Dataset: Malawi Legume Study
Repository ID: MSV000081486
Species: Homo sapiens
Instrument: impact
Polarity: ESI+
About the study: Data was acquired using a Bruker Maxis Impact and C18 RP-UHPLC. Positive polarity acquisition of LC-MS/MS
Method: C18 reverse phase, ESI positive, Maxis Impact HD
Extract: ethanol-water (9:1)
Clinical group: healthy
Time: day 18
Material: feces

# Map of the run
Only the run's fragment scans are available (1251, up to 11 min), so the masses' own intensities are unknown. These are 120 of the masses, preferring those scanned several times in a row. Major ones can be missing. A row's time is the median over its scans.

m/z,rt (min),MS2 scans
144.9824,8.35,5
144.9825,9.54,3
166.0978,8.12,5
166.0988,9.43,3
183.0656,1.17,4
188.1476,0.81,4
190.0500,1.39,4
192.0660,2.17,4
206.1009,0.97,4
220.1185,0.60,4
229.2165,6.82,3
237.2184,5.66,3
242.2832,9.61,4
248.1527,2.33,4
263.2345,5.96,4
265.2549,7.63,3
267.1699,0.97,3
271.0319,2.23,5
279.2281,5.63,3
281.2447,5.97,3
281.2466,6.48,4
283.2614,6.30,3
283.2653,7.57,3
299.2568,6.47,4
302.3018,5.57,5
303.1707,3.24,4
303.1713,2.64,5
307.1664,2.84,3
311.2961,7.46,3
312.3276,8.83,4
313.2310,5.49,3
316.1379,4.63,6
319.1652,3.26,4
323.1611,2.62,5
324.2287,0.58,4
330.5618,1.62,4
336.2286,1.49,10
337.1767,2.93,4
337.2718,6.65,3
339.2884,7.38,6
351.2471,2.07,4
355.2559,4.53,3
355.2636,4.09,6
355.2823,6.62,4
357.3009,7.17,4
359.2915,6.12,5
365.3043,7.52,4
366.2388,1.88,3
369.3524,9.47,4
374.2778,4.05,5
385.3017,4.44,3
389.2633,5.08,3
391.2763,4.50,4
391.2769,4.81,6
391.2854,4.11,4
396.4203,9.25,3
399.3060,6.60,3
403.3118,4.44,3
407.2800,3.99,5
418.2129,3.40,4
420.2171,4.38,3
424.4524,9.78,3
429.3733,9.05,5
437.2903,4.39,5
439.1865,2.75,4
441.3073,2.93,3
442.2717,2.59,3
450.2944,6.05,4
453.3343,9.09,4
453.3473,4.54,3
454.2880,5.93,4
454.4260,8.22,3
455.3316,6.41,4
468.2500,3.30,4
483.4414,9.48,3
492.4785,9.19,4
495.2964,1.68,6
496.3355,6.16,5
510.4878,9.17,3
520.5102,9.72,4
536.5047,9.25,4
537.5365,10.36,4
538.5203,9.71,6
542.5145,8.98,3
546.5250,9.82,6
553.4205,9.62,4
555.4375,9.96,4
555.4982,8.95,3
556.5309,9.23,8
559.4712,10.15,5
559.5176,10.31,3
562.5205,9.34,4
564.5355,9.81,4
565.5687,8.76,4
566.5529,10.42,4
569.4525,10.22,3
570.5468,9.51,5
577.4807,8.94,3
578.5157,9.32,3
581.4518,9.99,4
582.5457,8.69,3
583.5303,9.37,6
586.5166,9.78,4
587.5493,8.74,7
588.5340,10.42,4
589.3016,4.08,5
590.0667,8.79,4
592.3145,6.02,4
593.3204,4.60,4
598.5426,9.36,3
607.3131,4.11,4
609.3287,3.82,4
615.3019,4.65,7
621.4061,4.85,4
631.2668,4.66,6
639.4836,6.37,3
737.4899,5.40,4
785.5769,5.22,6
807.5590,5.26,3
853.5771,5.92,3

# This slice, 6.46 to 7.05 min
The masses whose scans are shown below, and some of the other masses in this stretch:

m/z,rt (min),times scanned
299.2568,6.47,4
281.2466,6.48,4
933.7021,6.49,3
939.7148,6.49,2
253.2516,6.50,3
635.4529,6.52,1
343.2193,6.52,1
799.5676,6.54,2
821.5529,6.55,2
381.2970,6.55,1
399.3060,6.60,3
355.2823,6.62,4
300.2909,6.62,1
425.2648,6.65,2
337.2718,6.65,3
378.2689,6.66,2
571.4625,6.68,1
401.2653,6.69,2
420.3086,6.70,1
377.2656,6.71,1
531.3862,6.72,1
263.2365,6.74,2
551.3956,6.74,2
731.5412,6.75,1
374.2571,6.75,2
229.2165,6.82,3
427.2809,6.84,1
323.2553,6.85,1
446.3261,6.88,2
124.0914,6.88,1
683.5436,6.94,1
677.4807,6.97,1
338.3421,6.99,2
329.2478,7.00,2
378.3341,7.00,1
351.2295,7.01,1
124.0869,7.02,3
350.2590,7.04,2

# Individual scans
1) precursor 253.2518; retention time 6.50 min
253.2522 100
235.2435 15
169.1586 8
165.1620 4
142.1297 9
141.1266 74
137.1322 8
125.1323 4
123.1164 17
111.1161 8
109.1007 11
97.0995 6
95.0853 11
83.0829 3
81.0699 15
Ion formula C17H33O+; adduct and structure open. Estimated probability 1.00.
Peak assignments:
- 81.0699: C6H9+
- 95.0853: C7H11+
- 109.1007: C8H13+
- 111.1161: C8H15+
- 123.1164: C9H15+
- 125.1323: C9H17+
- 137.1322: C10H17+
- 141.1266: C9H17O+
- 169.1586: C11H21O+
- 235.2435: C17H31+
- 253.2522: precursor

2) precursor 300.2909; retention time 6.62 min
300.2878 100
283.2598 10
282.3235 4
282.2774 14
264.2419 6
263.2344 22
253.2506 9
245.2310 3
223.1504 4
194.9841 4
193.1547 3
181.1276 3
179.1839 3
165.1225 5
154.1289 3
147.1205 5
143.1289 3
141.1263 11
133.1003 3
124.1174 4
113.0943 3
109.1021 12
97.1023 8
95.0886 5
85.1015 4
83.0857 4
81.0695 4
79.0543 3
Ion formula C18H38NO2+; adduct and structure open.

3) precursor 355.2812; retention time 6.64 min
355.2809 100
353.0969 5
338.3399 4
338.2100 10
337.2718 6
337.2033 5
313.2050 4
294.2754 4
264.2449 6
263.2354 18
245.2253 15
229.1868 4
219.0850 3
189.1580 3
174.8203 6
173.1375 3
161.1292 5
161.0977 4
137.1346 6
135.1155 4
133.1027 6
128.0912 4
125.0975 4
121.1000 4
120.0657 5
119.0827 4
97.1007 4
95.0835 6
A weak lead: MG 18:2, C21H38O4, [M+H]+.

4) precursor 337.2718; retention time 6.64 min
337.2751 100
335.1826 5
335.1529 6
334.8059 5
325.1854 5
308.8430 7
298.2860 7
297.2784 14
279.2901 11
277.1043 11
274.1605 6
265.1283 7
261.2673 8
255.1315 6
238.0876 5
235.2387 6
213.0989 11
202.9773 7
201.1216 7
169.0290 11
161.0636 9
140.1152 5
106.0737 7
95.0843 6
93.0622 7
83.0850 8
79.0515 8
Ion formula C21H37O3+; adduct and structure open. A better scan would help confirm this.

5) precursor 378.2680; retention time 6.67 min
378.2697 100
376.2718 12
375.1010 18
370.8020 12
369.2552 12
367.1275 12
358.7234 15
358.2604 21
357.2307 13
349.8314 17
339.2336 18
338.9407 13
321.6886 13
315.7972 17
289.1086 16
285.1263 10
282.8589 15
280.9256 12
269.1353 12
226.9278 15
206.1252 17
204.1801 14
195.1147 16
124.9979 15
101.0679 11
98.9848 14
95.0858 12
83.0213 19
Tentative composition C22H36NO4+. A better scan would help confirm this.

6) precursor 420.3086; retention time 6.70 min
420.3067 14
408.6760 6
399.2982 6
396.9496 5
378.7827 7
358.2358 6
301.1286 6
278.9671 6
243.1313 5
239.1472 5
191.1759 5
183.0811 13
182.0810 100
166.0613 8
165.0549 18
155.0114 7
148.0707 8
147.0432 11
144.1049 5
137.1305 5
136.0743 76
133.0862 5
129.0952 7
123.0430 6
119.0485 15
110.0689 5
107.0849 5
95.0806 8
Formula C25H41NO4, ion [M+H]+. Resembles Tyr-C16:0 (CCCCCCCCCCCCCCCC(=O)NC(Cc1ccc(O)cc1)C(=O)O) but not peak for peak; possibly an isomer. Branching and double-bond position are not determined by this spectrum.
Peak assignments:
- 107.0849: C8H11+
- 119.0485: C8H7O+
- 123.0430: C7H7O2+
- 136.0743: C8H10NO+
- 147.0432: C9H7O2+
- 165.0549: C9H9O3+
- 182.0810: C9H12NO3+
- 183.0811: C13H11O+
- 420.3067: precursor

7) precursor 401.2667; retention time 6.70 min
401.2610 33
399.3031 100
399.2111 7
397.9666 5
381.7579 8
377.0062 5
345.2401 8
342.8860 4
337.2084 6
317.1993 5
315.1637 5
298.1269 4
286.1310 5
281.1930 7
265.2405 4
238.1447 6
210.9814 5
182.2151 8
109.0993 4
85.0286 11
Ion formula C23H38NaO4+; adduct and structure open. This ion alone may not settle the call.

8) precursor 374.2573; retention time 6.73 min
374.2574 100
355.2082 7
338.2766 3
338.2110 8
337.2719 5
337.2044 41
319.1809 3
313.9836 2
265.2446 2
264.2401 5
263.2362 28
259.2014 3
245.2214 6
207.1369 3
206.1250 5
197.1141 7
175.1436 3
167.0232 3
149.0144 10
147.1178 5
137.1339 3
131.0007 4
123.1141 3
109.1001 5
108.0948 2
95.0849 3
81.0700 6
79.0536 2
Low-mass fragments fit 147.1178 C11H15+, 137.1339 C10H17+, 81.0700 C6H9+.

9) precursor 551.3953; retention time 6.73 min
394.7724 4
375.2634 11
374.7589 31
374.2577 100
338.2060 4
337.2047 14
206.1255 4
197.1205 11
Tentative composition C31H56N2O4P+. This ion alone may not settle the call. Estimated probability 0.66.

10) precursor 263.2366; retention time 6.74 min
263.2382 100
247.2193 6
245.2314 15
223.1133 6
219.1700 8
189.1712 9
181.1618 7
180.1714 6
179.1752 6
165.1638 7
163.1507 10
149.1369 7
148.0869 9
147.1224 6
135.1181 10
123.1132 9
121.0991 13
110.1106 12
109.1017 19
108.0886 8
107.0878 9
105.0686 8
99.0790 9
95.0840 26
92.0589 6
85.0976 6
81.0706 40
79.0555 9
Ion formula C18H31O+; adduct and structure open. May be an in-source fragment.

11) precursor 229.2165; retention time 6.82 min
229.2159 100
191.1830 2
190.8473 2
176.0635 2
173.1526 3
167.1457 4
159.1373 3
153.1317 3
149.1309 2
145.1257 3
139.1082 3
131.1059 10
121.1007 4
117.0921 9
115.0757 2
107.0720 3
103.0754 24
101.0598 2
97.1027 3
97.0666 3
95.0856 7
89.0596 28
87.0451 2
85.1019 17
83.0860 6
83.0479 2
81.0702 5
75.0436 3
Probably FA 14:0, C14H28O2, as [M+H]+. Estimated probability 0.74.
Peak assignments:
- 75.0436: C3H7O2+
- 81.0702: C6H9+
- 83.0479: C5H7O+
- 83.0860: C6H11+
- 85.1019: C6H13+
- 87.0451: C4H7O2+
- 95.0856: C7H11+
- 97.1027: C7H13+
- 101.0598: C5H9O2+
- 103.0754: C5H11O2+
- 115.0757: C6H11O2+
- 117.0921: C6H13O2+
- 121.1007: C9H13+
- 131.1059: C7H15O2+
- 159.1373: C9H19O2+
- 173.1526: C10H21O2+
- 229.2159: precursor

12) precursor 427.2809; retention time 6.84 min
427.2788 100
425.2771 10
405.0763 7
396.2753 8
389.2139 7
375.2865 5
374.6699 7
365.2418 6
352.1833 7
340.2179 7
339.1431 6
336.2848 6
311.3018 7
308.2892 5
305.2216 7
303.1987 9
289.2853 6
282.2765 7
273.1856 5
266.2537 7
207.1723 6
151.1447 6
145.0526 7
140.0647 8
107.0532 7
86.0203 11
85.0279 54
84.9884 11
Tentative composition C25H40NaO4+. A better scan would help confirm this.

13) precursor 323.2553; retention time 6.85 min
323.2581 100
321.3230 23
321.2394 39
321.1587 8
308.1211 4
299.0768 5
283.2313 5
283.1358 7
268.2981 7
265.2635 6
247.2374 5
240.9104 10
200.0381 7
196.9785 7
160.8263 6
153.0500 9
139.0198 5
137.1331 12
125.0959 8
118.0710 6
Tentative composition C20H35O3+. A better scan would help confirm this.

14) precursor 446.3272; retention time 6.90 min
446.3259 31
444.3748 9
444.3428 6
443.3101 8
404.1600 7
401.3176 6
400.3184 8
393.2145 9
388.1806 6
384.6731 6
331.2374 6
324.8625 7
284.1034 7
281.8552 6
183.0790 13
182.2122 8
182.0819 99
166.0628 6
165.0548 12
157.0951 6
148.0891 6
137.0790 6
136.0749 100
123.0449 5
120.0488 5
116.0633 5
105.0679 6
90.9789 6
Ion formula C27H44NO4+; adduct and structure open. Estimated probability 0.99. Likely class: Carboxylic acids and derivatives.
Peak assignments:
- 123.0449: C7H7O2+
- 136.0749: C8H10NO+
- 165.0548: C9H9O3+
- 182.0819: C9H12NO3+
- 183.0790: C13H11O+
- 400.3184: C26H42NO2+
- 446.3259: precursor

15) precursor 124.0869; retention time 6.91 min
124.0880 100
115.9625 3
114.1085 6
Ion formula C6H10N3+; adduct and structure open. A better scan would help confirm this.

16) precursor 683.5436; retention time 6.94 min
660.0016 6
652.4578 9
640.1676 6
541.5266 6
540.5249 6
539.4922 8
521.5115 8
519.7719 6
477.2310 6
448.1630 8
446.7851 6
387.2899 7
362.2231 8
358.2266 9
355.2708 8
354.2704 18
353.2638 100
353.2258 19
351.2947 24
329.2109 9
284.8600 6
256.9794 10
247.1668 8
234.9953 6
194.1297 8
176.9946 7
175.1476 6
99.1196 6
Tentative composition C38H76NaO8+. A better scan would help confirm this. Estimated probability 0.89.
Peak assignments:
- 353.2638: C19H38NaO4+

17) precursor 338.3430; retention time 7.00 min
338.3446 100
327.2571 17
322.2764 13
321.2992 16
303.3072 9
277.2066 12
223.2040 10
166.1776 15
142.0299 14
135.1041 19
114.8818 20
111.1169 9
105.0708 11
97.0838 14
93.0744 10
Tentative composition C22H44NO+. A better scan would help confirm this.

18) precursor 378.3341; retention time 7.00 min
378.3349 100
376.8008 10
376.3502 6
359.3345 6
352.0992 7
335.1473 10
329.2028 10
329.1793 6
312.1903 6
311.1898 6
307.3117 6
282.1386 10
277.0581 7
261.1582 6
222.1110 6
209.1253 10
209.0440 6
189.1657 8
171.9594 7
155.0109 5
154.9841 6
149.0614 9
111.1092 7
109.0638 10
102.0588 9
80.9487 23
Ion formula C22H45NNaO2+; adduct and structure open. This ion alone may not settle the call.

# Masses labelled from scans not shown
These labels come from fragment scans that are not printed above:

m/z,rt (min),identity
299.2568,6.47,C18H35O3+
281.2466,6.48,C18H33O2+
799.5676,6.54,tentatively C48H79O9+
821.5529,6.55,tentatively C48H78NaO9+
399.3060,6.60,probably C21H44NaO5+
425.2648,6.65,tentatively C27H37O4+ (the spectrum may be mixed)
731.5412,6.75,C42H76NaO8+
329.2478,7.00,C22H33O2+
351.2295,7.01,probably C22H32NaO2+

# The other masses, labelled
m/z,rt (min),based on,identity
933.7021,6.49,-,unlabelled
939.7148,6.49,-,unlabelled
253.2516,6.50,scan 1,C17H33O+
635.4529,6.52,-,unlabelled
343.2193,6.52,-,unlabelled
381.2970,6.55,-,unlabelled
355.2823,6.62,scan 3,"tentatively MG 18:2, C21H38O4 [M+H]+"
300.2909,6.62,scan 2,probably C18H38NO2+
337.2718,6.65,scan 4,probably C21H37O3+
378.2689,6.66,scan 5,tentatively C22H36NO4+
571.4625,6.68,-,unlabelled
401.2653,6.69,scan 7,probably C23H38NaO4+
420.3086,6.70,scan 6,"tentatively Tyr-C16:0 or an isomer, C25H41NO4 [M+H]+"
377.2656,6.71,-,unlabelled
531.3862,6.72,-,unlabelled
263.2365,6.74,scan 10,probably C18H31O+
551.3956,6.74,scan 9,tentatively C31H56N2O4P+
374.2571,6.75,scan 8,unlabelled
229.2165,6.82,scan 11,"likely FA 14:0, C14H28O2 [M+H]+"
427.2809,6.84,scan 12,tentatively C25H40NaO4+
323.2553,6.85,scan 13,tentatively C20H35O3+
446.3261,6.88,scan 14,C27H44NO4+
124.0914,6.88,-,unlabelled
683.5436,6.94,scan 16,tentatively C38H76NaO8+
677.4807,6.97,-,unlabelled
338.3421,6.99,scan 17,tentatively C22H44NO+
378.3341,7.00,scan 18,probably C22H45NNaO2+
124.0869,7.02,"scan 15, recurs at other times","probably C6H10N3+ (perhaps background, or a peak's tail)"
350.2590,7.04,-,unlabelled